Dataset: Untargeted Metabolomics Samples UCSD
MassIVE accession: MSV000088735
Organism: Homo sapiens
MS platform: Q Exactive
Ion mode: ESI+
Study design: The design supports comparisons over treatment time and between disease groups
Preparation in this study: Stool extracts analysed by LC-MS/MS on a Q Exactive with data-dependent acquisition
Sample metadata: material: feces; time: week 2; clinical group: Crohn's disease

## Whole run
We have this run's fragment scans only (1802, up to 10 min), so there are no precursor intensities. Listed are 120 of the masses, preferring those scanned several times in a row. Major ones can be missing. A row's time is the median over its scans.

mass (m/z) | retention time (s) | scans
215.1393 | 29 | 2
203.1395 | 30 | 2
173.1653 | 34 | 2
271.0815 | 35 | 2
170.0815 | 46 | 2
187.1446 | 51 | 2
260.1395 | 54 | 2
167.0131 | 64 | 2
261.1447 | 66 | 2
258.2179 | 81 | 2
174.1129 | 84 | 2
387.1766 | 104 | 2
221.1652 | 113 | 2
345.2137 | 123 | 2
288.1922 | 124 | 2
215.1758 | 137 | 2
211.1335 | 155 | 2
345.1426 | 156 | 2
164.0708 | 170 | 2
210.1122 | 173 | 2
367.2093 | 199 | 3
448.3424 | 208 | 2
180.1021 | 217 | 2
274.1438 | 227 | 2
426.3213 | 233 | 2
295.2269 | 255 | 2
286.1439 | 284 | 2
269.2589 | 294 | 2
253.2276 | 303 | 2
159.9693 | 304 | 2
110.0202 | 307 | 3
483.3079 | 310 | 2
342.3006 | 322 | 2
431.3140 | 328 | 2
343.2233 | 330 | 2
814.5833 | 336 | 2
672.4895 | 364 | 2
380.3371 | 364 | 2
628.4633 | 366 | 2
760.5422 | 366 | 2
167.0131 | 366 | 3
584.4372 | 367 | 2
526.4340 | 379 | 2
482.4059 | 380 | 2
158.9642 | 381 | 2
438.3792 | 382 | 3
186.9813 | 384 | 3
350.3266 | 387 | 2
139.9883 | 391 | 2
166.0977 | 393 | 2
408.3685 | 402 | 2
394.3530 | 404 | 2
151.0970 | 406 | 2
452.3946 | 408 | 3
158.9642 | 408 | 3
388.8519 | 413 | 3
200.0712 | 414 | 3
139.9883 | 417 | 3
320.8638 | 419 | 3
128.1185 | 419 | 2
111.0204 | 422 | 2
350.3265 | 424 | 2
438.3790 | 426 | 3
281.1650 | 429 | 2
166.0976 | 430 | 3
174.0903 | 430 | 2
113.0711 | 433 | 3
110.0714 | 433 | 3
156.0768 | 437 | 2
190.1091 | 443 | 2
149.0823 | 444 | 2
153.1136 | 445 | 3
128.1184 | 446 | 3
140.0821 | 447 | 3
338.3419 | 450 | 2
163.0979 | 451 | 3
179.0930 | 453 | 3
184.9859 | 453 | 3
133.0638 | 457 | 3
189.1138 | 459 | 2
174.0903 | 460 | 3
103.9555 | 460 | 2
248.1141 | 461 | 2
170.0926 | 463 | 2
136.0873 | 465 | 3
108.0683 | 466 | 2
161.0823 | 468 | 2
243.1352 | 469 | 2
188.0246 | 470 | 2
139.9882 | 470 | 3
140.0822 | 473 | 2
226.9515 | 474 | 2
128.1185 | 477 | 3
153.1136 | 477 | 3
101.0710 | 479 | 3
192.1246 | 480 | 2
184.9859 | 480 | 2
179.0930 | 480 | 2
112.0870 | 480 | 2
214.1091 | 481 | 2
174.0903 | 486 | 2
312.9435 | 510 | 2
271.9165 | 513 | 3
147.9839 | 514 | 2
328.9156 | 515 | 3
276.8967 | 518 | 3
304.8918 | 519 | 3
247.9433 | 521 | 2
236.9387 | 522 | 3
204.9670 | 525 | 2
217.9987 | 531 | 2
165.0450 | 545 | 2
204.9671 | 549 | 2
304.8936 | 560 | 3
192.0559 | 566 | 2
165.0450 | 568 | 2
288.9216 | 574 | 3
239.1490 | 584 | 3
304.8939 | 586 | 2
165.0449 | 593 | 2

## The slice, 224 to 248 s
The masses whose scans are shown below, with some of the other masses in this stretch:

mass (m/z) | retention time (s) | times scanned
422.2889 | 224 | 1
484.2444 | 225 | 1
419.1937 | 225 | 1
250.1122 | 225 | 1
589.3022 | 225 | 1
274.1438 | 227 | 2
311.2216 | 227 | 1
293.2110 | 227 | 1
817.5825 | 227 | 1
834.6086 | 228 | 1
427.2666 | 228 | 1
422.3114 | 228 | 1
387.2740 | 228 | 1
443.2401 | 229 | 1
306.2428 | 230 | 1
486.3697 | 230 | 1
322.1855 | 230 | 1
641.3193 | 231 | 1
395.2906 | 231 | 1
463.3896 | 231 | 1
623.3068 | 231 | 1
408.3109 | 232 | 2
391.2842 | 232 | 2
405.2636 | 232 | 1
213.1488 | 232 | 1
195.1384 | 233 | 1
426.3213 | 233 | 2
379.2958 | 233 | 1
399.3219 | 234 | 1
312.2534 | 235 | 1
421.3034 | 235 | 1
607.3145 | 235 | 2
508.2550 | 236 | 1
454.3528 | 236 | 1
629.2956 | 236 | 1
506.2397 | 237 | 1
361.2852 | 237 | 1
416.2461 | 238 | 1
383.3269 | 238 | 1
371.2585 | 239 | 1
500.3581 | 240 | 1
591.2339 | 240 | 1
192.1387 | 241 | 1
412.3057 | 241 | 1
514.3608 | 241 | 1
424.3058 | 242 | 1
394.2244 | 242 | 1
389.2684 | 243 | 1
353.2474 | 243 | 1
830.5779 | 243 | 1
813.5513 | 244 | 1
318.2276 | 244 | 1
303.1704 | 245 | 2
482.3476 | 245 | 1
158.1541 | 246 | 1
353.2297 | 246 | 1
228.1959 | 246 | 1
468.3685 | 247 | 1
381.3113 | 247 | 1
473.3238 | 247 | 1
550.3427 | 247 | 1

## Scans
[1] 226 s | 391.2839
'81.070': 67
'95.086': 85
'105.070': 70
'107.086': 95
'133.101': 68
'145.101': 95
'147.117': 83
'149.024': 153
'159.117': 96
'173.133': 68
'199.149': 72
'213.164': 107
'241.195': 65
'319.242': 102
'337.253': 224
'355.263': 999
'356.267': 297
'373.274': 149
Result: [M+H-H2O]+, C24H40O5, CC(CCC(=O)O)C1CCC2C3C(O)CC4CC(O)CCC4(C)C3CC(O)C12C, cholic acid [level 2] The isomer Muricholic acid (CC(CCC(=O)O)C1CCC2C3C(O)C(O)C4CC(O)CCC4(C)C3CCC12C) fits about as well.
Peak assignments: 373.274 C24H37O3+ (loss of H2O); 355.263 C24H35O2+ (loss of 2 H2O); 337.253 C24H33O+ (loss of 3 H2O); 319.242 C24H31+; 241.195 C18H25+ (loss of C6H14O4); 213.164 C16H21+ (loss of C8H18O4); 199.149 C15H19+ (loss of C9H20O4); 173.133 C13H17+; 159.117 C12H15+; 147.117 C11H15+; 145.101 C11H13+; 133.101 C10H13+; 107.086 C8H11+; 105.070 C8H9+

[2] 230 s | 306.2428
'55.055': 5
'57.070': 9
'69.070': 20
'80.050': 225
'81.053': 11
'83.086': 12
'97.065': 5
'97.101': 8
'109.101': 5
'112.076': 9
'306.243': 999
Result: Composition C19H32NO2+; not identified further.
Peak assignments: 306.243 C19H32NO2+ (precursor); 83.086 C6H11+; 80.050 C5H6N+; 69.070 C5H9+

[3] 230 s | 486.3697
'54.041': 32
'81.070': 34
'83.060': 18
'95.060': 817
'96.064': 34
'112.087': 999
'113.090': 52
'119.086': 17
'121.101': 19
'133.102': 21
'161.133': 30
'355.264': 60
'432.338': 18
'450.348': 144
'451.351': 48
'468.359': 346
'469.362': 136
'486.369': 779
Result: Ion C29H48N3O3+, likely [M+H]+ of C29H47N3O3; structure open. Likely class: Steroids and steroid derivatives.
Possible structures for C29H47N3O3 [M+H]+ (probability): CC(CCC(=O)NCCc1cnc[nH]1)C1CCC2C3CC(O)C4CC(O)CCC4(C)C3CCC12C (in silico), p=10%; other, p=90%
Peak assignments: 486.369 C29H48N3O3+ (precursor); 468.359 C29H46N3O2+ (loss of H2O); 450.348 C29H44N3O+ (loss of 2 H2O); 355.264 C24H35O2+ (loss of C5H13N3O); 112.087 C5H10N3+; 95.060 C5H7N2+

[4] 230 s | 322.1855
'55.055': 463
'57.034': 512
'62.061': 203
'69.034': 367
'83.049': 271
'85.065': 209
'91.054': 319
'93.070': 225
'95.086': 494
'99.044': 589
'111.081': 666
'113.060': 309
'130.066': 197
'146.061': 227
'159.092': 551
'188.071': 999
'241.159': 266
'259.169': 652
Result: Ion formula probably C14H28NO7+. This spectrum alone may not be enough to confirm it.
Peak assignments: 113.060 C6H9O2+; 111.081 C7H11O+; 99.044 C5H7O2+; 95.086 C7H11+; 93.070 C7H9+; 91.054 C7H7+; 85.065 C5H9O+; 83.049 C5H7O+; 69.034 C4H5O+; 57.034 C3H5O+; 55.055 C4H7+

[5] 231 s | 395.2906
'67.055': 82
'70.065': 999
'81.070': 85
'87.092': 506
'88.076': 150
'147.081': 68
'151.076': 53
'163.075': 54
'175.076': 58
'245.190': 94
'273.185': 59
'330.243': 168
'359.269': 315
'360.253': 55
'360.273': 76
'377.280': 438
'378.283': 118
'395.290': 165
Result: Ion C22H39N2O4+, likely [M+H]+ of C22H38N2O4; structure open.
Peak assignments: 395.290 C22H39N2O4+ (precursor); 377.280 C22H37N2O3+ (loss of H2O); 360.253 C22H34NO3+ (loss of H2O + NH3); 359.269 C22H35N2O2+ (loss of 2 H2O); 330.243 C21H32NO2+; 245.190 C17H25O+ (loss of C5H14N2O3); 175.076 C11H11O2+; 163.075 C10H11O2+; 151.076 C9H11O2+; 147.081 C10H11O+; 88.076 C4H10NO+; 87.092 C4H11N2+; 81.070 C6H9+; 70.065 C4H8N+; 67.055 C5H7+

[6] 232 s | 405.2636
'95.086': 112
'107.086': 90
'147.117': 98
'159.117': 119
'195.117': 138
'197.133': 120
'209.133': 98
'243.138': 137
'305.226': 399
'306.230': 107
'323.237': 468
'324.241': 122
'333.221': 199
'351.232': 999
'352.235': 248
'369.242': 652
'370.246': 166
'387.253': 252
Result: Putatively 3a-7,12-diketo-cholanic-acid (C24H36O5, [M+H]+): CC(CCC(=O)O)C1CCC2C3C(=O)CC4CC(O)CCC4(C)C3CC(=O)C12C Stereochemistry is not determined.
Peak assignments: 387.253 C24H35O4+ (loss of H2O); 369.242 C24H33O3+ (loss of 2 H2O); 351.232 C24H31O2+ (loss of 3 H2O); 333.221 C24H29O+; 323.237 C23H31O+; 305.226 C23H29+; 243.138 C16H19O2+ (loss of C8H18O3); 209.133 C16H17+; 197.133 C15H17+; 195.117 C15H15+; 159.117 C12H15+; 147.117 C11H15+; 107.086 C8H11+; 95.086 C7H11+

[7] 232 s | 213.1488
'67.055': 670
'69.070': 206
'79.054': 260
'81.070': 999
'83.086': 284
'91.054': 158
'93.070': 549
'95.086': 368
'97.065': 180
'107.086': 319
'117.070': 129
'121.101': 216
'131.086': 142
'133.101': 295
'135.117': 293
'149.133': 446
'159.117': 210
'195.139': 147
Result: Composition C12H21O3+; not identified further.
Peak assignments: 195.139 C12H19O2+ (loss of H2O); 159.117 C12H15+ (loss of 3 H2O); 149.133 C11H17+ (loss of CH2O2 + H2O); 135.117 C10H15+ (loss of C2H6O3); 133.101 C10H13+; 131.086 C10H11+; 121.101 C9H13+ (loss of C3H8O3); 117.070 C9H9+; 107.086 C8H11+ (loss of C4H10O3); 97.065 C6H9O+ (loss of C6H12O2); 95.086 C7H11+ (loss of C5H10O3); 93.070 C7H9+ (loss of C5H12O3); 91.054 C7H7+; 83.086 C6H11+ (loss of C6H10O3); 81.070 C6H9+ (loss of C6H12O3); 79.054 C6H7+ (loss of C6H14O3); 69.070 C5H9+ (loss of C7H12O3); 67.055 C5H7+ (loss of C7H14O3)

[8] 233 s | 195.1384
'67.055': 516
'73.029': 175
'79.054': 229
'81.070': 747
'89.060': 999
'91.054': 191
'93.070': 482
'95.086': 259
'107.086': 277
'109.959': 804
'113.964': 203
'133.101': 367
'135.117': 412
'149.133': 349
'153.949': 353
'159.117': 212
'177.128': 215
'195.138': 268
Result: Composition C12H19O2+; not identified further.
Peak assignments: 195.138 C12H19O2+ (precursor); 177.128 C12H17O+ (loss of H2O); 159.117 C12H15+ (loss of 2 H2O); 149.133 C11H17+ (loss of CH2O2); 135.117 C10H15+ (loss of C2H4O2); 133.101 C10H13+ (loss of C2H6O2); 107.086 C8H11+ (loss of C4H8O2); 95.086 C7H11+ (loss of C5H8O2); 93.070 C7H9+ (loss of C5H10O2); 91.054 C7H7+ (loss of C5H12O2); 81.070 C6H9+ (loss of C6H10O2); 79.054 C6H7+ (loss of C6H12O2); 73.029 C3H5O2+ (loss of C9H14); 67.055 C5H7+ (loss of C7H12O2)

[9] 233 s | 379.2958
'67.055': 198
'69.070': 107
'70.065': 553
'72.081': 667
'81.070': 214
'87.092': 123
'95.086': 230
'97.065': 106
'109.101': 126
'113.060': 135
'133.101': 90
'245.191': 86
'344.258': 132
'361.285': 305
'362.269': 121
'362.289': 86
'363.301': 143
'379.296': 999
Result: Ion C22H39N2O3+, likely [M+H]+ of C22H38N2O3; structure open.
Peak assignments: 379.296 C22H39N2O3+ (precursor); 362.269 C22H36NO3+ (loss of NH3); 361.285 C22H37N2O2+ (loss of H2O); 344.258 C22H34NO2+ (loss of H2O + NH3); 245.191 C17H25O+ (loss of C5H14N2O2); 133.101 C10H13+; 113.060 C6H9O2+; 109.101 C8H13+; 97.065 C6H9O+; 95.086 C7H11+; 87.092 C4H11N2+; 81.070 C6H9+; 72.081 C4H10N+; 70.065 C4H8N+; 69.070 C5H9+; 67.055 C5H7+

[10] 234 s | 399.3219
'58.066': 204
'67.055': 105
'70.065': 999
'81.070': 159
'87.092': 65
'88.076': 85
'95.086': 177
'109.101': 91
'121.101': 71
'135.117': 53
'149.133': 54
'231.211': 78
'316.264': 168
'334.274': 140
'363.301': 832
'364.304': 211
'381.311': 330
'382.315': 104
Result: Ion C22H43N2O4+, likely [M+H]+ of C22H42N2O4; structure open.
Peak assignments: 381.311 C22H41N2O3+ (loss of H2O); 363.301 C22H39N2O2+ (loss of 2 H2O); 334.274 C21H36NO2+; 316.264 C21H34NO+; 149.133 C11H17+; 135.117 C10H15+; 121.101 C9H13+; 109.101 C8H13+; 95.086 C7H11+; 88.076 C4H10NO+; 87.092 C4H11N2+; 81.070 C6H9+; 70.065 C4H8N+; 67.055 C5H7+; 58.066 C3H8N+

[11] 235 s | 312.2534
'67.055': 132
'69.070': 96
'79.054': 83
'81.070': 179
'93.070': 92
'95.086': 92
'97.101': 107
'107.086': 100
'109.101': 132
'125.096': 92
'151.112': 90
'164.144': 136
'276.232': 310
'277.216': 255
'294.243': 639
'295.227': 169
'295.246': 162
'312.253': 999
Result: Composition C18H34NO3+; not identified further.
Peak assignments: 312.253 C18H34NO3+ (precursor); 295.227 C18H31O3+ (loss of NH3); 294.243 C18H32NO2+ (loss of H2O); 277.216 C18H29O2+ (loss of H2O + NH3); 276.232 C18H30NO+ (loss of 2 H2O); 164.144 C11H18N+ (loss of C7H16O3); 151.112 C10H15O+ (loss of C8H19NO2); 125.096 C8H13O+ (loss of C10H21NO2); 109.101 C8H13+; 107.086 C8H11+; 97.101 C7H13+; 95.086 C7H11+; 93.070 C7H9+; 81.070 C6H9+; 79.054 C6H7+; 69.070 C5H9+; 67.055 C5H7+

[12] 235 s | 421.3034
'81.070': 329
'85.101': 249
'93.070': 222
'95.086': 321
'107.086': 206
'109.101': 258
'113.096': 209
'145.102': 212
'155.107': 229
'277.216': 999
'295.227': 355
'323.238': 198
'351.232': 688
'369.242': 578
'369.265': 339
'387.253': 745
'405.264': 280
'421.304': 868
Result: Elutes with scan 10, and the two masses fit one molecule, C22H42N2O4, as [M+H]+ there and [M+Na]+ here. That would make the ion C22H42N2NaO4+.
Peak assignments: 421.304 C22H42N2NaO4+ (precursor); 295.227 C18H31O3+ (loss of C4H11N2NaO); 277.216 C18H29O2+; 155.107 C9H15O2+; 145.102 C11H13+; 113.096 C7H13O+; 109.101 C8H13+; 107.086 C8H11+; 95.086 C7H11+; 93.070 C7H9+; 85.101 C6H13+; 81.070 C6H9+

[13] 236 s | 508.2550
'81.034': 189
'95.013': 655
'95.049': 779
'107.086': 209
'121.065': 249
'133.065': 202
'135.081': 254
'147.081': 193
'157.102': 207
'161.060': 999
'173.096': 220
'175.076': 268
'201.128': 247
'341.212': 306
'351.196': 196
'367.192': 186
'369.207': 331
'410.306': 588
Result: Ion C26H38NO9+, likely [M+NH4]+ of C26H34O9; structure open.
Peak assignments: 369.207 C23H29O4+ (loss of C3H9NO5); 367.192 C23H27O4+; 351.196 C23H27O3+; 341.212 C22H29O3+ (loss of C4H9NO6); 201.128 C14H17O+; 175.076 C11H11O2+; 173.096 C12H13O+; 161.060 C10H9O2+; 157.102 C12H13+; 147.081 C10H11O+; 135.081 C9H11O+; 133.065 C9H9O+; 121.065 C8H9O+; 107.086 C8H11+; 95.049 C6H7O+; 95.013 C5H3O2+; 81.034 C5H5O+

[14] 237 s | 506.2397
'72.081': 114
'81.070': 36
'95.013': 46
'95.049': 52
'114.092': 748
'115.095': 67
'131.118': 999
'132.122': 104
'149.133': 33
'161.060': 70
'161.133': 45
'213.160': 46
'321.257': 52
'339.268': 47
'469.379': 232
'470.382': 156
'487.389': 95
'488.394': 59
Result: Fragments with one fitting formula: 131.118 C6H15N2O+, 114.092 C6H12NO+, 95.049 C6H7O+, 72.081 C4H10N+.

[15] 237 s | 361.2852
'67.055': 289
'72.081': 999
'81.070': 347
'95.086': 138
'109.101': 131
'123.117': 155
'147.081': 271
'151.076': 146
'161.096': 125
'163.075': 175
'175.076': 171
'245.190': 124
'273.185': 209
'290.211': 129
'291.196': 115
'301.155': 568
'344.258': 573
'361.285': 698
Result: Appears at about the same time as scan 9, and the two masses fit one molecule, C22H38N2O3, as [M+H]+ there and [M+H-H2O]+ here. The ion is then C22H37N2O2+.
Peak assignments: 361.285 C22H37N2O2+ (precursor); 344.258 C22H34NO2+ (loss of NH3); 290.211 C18H28NO2+ (loss of C4H9N); 273.185 C18H25O2+ (loss of C4H12N2); 245.190 C17H25O+ (loss of C5H12N2O); 175.076 C11H11O2+ (loss of C11H26N2); 163.075 C10H11O2+ (loss of C12H26N2); 161.096 C11H13O+; 151.076 C9H11O2+; 147.081 C10H11O+; 123.117 C9H15+; 109.101 C8H13+; 95.086 C7H11+; 81.070 C6H9+; 72.081 C4H10N+; 67.055 C5H7+

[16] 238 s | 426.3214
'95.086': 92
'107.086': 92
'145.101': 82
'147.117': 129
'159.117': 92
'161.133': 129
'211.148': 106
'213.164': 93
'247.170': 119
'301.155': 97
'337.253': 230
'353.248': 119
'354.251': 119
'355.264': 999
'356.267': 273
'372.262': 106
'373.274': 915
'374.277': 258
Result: C24H40O5, [M+NH4]+: cholic acid or an isomer (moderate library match). CC(CCC(=O)O)C1CCC2C3C(O)CC4CC(O)CCC4(C)C3CC(O)C12C.
Peak assignments: 373.274 C24H37O3+ (loss of 2 H2O + NH3); 355.264 C24H35O2+; 337.253 C24H33O+; 213.164 C16H21+; 161.133 C12H17+; 159.117 C12H15+; 147.117 C11H15+; 145.101 C11H13+; 107.086 C8H11+; 95.086 C7H11+

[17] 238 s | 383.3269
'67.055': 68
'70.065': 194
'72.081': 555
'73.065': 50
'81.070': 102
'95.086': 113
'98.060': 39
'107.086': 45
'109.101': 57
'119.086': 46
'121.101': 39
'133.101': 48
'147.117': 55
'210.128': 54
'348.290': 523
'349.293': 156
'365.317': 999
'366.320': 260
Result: Ion C22H43N2O3+, likely [M+H]+ of C22H42N2O3; structure open.
Peak assignments: 365.317 C22H41N2O2+ (loss of H2O); 348.290 C22H38NO2+ (loss of H2O + NH3); 147.117 C11H15+; 133.101 C10H13+; 119.086 C9H11+; 109.101 C8H13+; 107.086 C8H11+; 95.086 C7H11+; 81.070 C6H9+; 73.065 C4H9O+; 72.081 C4H10N+; 70.065 C4H8N+; 67.055 C5H7+

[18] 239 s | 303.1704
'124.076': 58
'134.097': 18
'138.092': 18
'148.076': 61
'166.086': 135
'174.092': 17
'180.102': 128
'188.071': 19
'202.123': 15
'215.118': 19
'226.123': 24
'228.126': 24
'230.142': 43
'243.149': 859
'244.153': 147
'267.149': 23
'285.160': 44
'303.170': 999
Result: Composition C17H23N2O3+; not identified further. Possibly formed in the source.
Peak assignments: 303.170 C17H23N2O3+ (precursor); 285.160 C17H21N2O2+ (loss of H2O); 243.149 C15H19N2O+ (loss of C2H4O2); 180.102 C10H14NO2+ (loss of C7H9NO); 166.086 C9H12NO2+ (loss of C8H11NO); 148.076 C9H10NO+ (loss of C8H13NO2); 124.076 C7H10NO+ (loss of C10H13NO2)

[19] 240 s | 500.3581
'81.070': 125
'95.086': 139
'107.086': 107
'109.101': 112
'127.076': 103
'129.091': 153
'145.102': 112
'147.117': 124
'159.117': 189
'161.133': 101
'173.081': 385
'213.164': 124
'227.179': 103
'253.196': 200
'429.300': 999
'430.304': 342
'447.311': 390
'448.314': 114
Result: Level 3: related to the [M+NH4]+ ion of trihydroxycholestanoic acid, CC(CCCC(C)C1CCC2C3C(O)CC4CC(O)CCC4(C)C3CC(O)C12C)C(=O)O, with +O2 (+31.9898 Da). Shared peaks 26, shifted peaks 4. That gives C27H46O7 ([M+NH4]+). Treat the relationship as a lead only.
Peak assignments: 447.311 C27H43O5+ (loss of 2 H2O + NH3); 429.300 C27H41O4+; 253.196 C19H25+; 227.179 C17H23+; 213.164 C16H21+; 161.133 C12H17+; 159.117 C12H15+; 147.117 C11H15+; 145.102 C11H13+; 129.091 C7H13O2+; 127.076 C7H11O2+; 109.101 C8H13+; 107.086 C8H11+; 95.086 C7H11+; 81.070 C6H9+

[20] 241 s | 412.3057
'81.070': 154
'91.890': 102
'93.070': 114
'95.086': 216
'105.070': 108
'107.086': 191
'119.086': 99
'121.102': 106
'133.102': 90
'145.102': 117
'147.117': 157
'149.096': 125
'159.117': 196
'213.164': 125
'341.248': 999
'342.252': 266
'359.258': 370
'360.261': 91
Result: Ion C23H42NO5+, likely [M+NH4]+ of C23H38O5; structure open.
Possible structures for C23H38O5 [M+NH4]+ (probability): CC(CCC(=O)O)C1CCC2C1C(O)CC1C2C(O)CC2CC(O)CCC21C, p=24%; CC12CCC(O)CC1CC(O)C1C2CC(O)C2(C)C(CCCC(=O)O)CCC12, p=19%; Noravicholic acid, CC(CC(=O)O)C1C(O)CC2C3C(O)CC4CC(O)CCC4(C)C3CCC21C, p=8%; Norcholic acid, CC(CC(=O)O)C1CCC2C3C(O)CC4CC(O)CCC4(C)C3CC(O)C12C, p=6%; CC(CCC(=O)O)C1C(O)CC2C1CCC1C2C(O)CC2CC(O)CCC21C, p=5%; other, p=38%
Peak assignments: 359.258 C23H35O3+ (loss of 2 H2O + NH3); 341.248 C23H33O2+; 213.164 C16H21+; 159.117 C12H15+; 149.096 C10H13O+; 147.117 C11H15+; 145.102 C11H13+; 133.102 C10H13+; 121.102 C9H13+; 119.086 C9H11+; 107.086 C8H11+; 105.070 C8H9+; 95.086 C7H11+; 93.070 C7H9+; 81.070 C6H9+

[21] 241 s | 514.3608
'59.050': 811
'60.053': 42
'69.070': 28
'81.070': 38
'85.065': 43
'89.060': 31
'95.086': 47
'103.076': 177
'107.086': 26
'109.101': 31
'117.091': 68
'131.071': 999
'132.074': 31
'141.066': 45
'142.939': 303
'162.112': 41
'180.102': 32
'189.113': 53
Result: Ion C24H52NO10+, likely [M+NH4]+ of C24H48O10; structure open.
Possible structures for C24H48O10 [M+NH4]+ (probability): CC(O)COC(C)COC(C)COC(C)COC(C)COC(C)COC(C)COC(C)C(=O)O (in silico), p=16%; CC(O)COC(C)COC(C)COC(C)C(=O)OC(C)COC(C)COC(C)COC(C)CO, p=8%; CC(O)COC(C)COC(C)COC(C)COC(C)COC(C)COC(C)COCCC(=O)O, p=4%; other, p=72%
Peak assignments: 189.113 C9H17O4+; 162.112 C7H16NO3+; 131.071 C6H11O3+; 117.091 C6H13O2+; 103.076 C5H11O2+; 95.086 C7H11+; 85.065 C5H9O+; 59.050 C3H7O+

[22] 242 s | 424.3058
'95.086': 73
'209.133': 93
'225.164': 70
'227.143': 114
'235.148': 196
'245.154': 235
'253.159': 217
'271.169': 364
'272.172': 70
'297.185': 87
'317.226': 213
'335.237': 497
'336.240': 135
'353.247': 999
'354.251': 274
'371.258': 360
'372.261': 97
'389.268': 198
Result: [M+NH4]+ of C24H38O5; best candidate, uncertain: 7-Ketodeoxycholic acid, CC(CCC(=O)O)C1CCC2C3C(=O)CC4CC(O)CCC4(C)C3CC(O)C12C. Likely class: Steroids and steroid derivatives.
Possible structures for C24H38O5 [M+NH4]+ (probability): 7-Ketodeoxycholic acid, CC(CCC(=O)O)C1CCC2C3C(=O)CC4CC(O)CCC4(C)C3CC(O)C12C, p=67%; other, p=33%
Peak assignments: 389.268 C24H37O4+ (loss of H2O + NH3); 371.258 C24H35O3+ (loss of 2 H2O + NH3); 353.247 C24H33O2+; 335.237 C24H31O+; 227.143 C16H19O+; 225.164 C17H21+; 209.133 C16H17+; 95.086 C7H11+

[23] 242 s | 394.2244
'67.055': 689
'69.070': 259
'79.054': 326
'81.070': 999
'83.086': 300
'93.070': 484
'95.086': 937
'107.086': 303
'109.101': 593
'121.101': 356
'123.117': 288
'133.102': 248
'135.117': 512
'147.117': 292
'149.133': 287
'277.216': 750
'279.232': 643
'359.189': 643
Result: Ion C18H36NO6S+, likely [M+NH4]+ of C18H32O6S; structure open. Likely class: Fatty Acyls.
Peak assignments: 359.189 C18H31O5S+ (loss of H2O + NH3); 149.133 C11H17+; 147.117 C11H15+; 135.117 C10H15+; 133.102 C10H13+; 123.117 C9H15+; 121.101 C9H13+; 109.101 C8H13+; 107.086 C8H11+; 95.086 C7H11+; 93.070 C7H9+; 83.086 C6H11+; 81.070 C6H9+; 79.054 C6H7+; 69.070 C5H9+; 67.055 C5H7+

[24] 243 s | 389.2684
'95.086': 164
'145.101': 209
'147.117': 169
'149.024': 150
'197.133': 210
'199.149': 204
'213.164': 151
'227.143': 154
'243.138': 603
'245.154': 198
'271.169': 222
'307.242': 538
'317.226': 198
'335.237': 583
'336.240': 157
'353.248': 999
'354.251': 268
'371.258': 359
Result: Appears at about the same time as scan 22, and the two masses fit one molecule, C24H38O5, as [M+NH4]+ there and [M+H-H2O]+ here. So this ion is probably C24H37O4+.
Peak assignments: 371.258 C24H35O3+ (loss of H2O); 353.248 C24H33O2+ (loss of 2 H2O); 335.237 C24H31O+ (loss of 3 H2O); 317.226 C24H29+; 307.242 C23H31+; 271.169 C18H23O2+ (loss of C6H14O2); 245.154 C16H21O2+ (loss of C8H16O2); 243.138 C16H19O2+ (loss of C8H18O2); 227.143 C16H19O+ (loss of C8H18O3); 213.164 C16H21+ (loss of C8H16O4); 199.149 C15H19+ (loss of C9H18O4); 197.133 C15H17+ (loss of C9H20O4); 149.024 C8H5O3+; 147.117 C11H15+; 145.101 C11H13+; 95.086 C7H11+

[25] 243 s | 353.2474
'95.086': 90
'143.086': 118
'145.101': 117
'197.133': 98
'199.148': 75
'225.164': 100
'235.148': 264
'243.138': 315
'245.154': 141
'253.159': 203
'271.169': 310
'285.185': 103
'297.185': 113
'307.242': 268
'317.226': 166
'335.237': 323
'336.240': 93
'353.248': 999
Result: Composition C24H33O2+; not identified further.
Peak assignments: 353.248 C24H33O2+ (precursor); 335.237 C24H31O+ (loss of H2O); 317.226 C24H29+ (loss of 2 H2O); 307.242 C23H31+ (loss of CH2O2); 297.185 C20H25O2+ (loss of C4H8); 285.185 C19H25O2+ (loss of C5H8); 271.169 C18H23O2+ (loss of C6H10); 253.159 C18H21O+ (loss of C6H12O); 245.154 C16H21O2+ (loss of C8H12); 243.138 C16H19O2+ (loss of C8H14); 235.148 C18H19+ (loss of C6H14O2); 225.164 C17H21+ (loss of C7H12O2); 199.148 C15H19+ (loss of C9H14O2); 197.133 C15H17+ (loss of C9H16O2); 145.101 C11H13+; 143.086 C11H11+; 95.086 C7H11+

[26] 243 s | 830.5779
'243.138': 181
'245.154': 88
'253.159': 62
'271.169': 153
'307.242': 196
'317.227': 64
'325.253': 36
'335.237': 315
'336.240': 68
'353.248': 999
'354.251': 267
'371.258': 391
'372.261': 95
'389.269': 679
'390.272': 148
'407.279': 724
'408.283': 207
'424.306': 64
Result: Appears at about the same time as scan 22, and the two masses fit one molecule, C24H38O5, as [M+NH4]+ there and [2M+NH4]+ here. Going by this scan only: [2M+NH4]+ of C24H38O5; probably 3-alpha-7-beta-12-keto, CC(CCC(=O)O)C1CCC2C3C(O)CC4CC(O)CCC4(C)C3CC(=O)C12C or a near isomer. Likely class: Steroids and steroid derivatives. Another ion of the same compound would help confirm this.
Peak assignments: 424.306 C24H42NO5+; 407.279 C24H39O5+; 389.269 C24H37O4+; 371.258 C24H35O3+; 353.248 C24H33O2+; 335.237 C24H31O+; 317.227 C24H29+; 307.242 C23H31+; 271.169 C18H23O2+; 253.159 C18H21O+; 245.154 C16H21O2+; 243.138 C16H19O2+

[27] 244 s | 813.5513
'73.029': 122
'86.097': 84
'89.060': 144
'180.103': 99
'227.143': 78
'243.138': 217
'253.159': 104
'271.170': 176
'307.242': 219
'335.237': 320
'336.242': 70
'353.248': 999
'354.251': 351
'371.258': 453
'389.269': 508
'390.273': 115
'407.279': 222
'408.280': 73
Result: Comes out with scan 26, and together they fit one molecule, C24H38O5, as [2M+NH4]+ there and [2M+H]+ here. The ion is then C48H77O10+.
Peak assignments: 407.279 C24H39O5+; 389.269 C24H37O4+; 371.258 C24H35O3+; 353.248 C24H33O2+; 335.237 C24H31O+; 307.242 C23H31+; 271.170 C18H23O2+; 253.159 C18H21O+; 243.138 C16H19O2+; 227.143 C16H19O+; 73.029 C3H5O2+

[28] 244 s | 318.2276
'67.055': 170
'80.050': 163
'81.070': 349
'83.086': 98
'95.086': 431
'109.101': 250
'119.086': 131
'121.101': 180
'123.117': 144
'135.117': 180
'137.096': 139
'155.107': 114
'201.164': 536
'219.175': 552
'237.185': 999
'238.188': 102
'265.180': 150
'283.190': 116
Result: Ion C16H32NO5+, likely [M+NH4]+ of C16H28O5; structure open.
Peak assignments: 283.190 C16H27O4+ (loss of H2O + NH3); 265.180 C16H25O3+ (loss of 2 H2O + NH3); 237.185 C15H25O2+; 219.175 C15H23O+; 201.164 C15H21+; 155.107 C9H15O2+ (loss of C7H17NO3); 137.096 C9H13O+; 135.117 C10H15+; 123.117 C9H15+ (loss of C7H17NO5); 121.101 C9H13+; 119.086 C9H11+; 109.101 C8H13+; 95.086 C7H11+; 83.086 C6H11+; 81.070 C6H9+; 67.055 C5H7+

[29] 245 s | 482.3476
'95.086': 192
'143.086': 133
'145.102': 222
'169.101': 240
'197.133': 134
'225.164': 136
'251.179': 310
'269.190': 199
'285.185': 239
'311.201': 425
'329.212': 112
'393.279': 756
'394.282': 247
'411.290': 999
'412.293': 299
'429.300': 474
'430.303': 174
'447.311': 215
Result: Ion C27H48NO6+, likely [M+NH4]+ of C27H44O6; structure open. Likely class: Steroids and steroid derivatives.
Peak assignments: 447.311 C27H43O5+ (loss of H2O + NH3); 429.300 C27H41O4+ (loss of 2 H2O + NH3); 411.290 C27H39O3+; 393.279 C27H37O2+; 251.179 C19H23+; 225.164 C17H21+; 197.133 C15H17+; 169.101 C13H13+; 145.102 C11H13+; 143.086 C11H11+; 95.086 C7H11+

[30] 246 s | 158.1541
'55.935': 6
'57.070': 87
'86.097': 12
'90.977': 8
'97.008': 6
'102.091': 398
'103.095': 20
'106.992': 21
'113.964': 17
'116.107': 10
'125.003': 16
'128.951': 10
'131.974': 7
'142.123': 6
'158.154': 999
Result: Ion C9H20NO+, likely [M+H]+ of C9H19NO; structure open.
Peak assignments: 158.154 C9H20NO+ (precursor); 102.091 C5H12NO+ (loss of C4H8); 57.070 C4H9+ (loss of C5H11NO)

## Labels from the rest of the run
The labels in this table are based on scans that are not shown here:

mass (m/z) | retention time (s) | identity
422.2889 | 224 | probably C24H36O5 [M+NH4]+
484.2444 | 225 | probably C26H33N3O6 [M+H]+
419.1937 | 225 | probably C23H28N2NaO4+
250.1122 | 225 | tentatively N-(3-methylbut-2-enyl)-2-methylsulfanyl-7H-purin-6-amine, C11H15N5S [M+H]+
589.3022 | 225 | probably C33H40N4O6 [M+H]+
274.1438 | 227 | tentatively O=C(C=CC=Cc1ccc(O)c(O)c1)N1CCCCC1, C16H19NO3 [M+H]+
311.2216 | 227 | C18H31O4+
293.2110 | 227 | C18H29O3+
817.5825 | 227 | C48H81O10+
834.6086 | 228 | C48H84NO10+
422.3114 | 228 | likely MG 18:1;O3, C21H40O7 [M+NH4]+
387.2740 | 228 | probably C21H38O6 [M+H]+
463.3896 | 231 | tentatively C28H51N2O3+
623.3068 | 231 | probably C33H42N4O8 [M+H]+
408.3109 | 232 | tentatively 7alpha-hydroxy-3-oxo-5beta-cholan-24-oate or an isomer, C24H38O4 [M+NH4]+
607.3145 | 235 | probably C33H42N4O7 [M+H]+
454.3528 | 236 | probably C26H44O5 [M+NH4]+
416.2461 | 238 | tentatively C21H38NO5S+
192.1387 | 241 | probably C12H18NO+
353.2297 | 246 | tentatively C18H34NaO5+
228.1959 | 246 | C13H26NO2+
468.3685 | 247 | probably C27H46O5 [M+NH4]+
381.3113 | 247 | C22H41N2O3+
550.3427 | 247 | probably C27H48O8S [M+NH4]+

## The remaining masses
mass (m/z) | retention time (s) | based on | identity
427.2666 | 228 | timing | probably [M+Na]+ of the molecule that gives 422.3114 (likely MG 18:1;O3)
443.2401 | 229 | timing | probably [M+K]+ of the molecule that gives 422.3114 (likely MG 18:1;O3)
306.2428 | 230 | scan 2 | C19H32NO2+
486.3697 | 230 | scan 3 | probably C29H47N3O3 [M+H]+
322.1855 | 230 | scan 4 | tentatively C14H28NO7+
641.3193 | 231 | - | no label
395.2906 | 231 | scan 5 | probably C22H38N2O4 [M+H]+
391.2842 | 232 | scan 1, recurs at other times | putatively cholic acid or an isomer, C24H40O5 [M+H-H2O]+ (perhaps background, or a peak's tail)
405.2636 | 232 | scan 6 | putatively 3a-7,12-diketo-cholanic-acid, C24H36O5 [M+H]+
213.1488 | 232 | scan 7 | C12H21O3+
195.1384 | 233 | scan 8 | C12H19O2+
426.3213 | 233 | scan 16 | tentatively cholic acid or an isomer, C24H40O5 [M+NH4]+
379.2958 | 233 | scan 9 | probably C22H38N2O3 [M+H]+
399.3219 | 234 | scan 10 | probably C22H42N2O4 [M+H]+
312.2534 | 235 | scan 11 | C18H34NO3+
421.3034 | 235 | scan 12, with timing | probably [M+Na]+ of the molecule that gives 399.3219 (C22H42N2O4)
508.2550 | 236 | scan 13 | probably C26H34O9 [M+NH4]+
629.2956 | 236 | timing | probably [M+Na]+ of the molecule that gives 607.3145 (C33H42N4O7)
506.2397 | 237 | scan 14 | no label
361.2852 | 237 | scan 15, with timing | probably [M+H-H2O]+ of the molecule that gives 379.2958 (C22H38N2O3)
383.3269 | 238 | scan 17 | probably C22H42N2O3 [M+H]+
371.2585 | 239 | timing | probably [M+H-2H2O]+ of the molecule that gives 830.5779 (likely 3-alpha-7-beta-12-keto or an isomer)
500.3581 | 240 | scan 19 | probably C27H46O7 [M+NH4]+
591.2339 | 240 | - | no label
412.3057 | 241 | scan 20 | probably C23H38O5 [M+NH4]+
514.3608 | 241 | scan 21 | probably C24H48O10 [M+NH4]+
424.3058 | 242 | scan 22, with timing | tentatively 7-Ketodeoxycholic acid, C24H38O5 [M+NH4]+, though it may just be [M+NH4]+ of the molecule that gives 830.5779 (likely 3-alpha-7-beta-12-keto or an isomer)
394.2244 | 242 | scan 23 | probably C18H32O6S [M+NH4]+
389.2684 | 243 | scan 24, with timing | probably [M+H-H2O]+ of the molecule that gives 830.5779 (likely 3-alpha-7-beta-12-keto or an isomer)
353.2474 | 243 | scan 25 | C24H33O2+
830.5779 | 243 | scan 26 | likely 3-alpha-7-beta-12-keto or an isomer, C24H38O5 [2M+NH4]+
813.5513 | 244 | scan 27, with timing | probably [2M+H]+ of the molecule that gives 830.5779 (likely 3-alpha-7-beta-12-keto or an isomer)
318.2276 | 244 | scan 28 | probably C16H28O5 [M+NH4]+
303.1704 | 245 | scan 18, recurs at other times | C17H23N2O3+ (perhaps background, or a peak's tail)
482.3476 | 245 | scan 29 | probably C27H44O6 [M+NH4]+
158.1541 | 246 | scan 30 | probably C9H19NO [M+H]+
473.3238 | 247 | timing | probably [M+Na]+ of the molecule that gives 468.3685 (C27H46O5)

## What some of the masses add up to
- At 228 s, 3 masses probably come from one molecule, likely MG 18:1;O3 (C21H40O7): 422.3114 [M+NH4]+, 427.2666 [M+Na]+ and 443.2401 [M+K]+.
- At 233 s, 2 masses probably come from one molecule, C22H38N2O3: 379.2958 [M+H]+ and 361.2852 [M+H-H2O]+.
- At 234 s, 2 masses probably come from one molecule, C22H42N2O4: 399.3219 [M+H]+ and 421.3034 [M+Na]+.
- At 235 s, 2 masses probably come from one molecule, C33H42N4O7: 607.3145 [M+H]+ and 629.2956 [M+Na]+.
- At 243 s, 4 masses probably come from one molecule, likely 3-alpha-7-beta-12-keto or an isomer (C24H38O5): 830.5779 [2M+NH4]+, 389.2684 [M+H-H2O]+, 371.2585 [M+H-2H2O]+ and 813.5513 [2M+H]+.
- At 247 s, 2 masses probably come from one molecule, C27H46O5: 468.3685 [M+NH4]+ and 473.3238 [M+Na]+.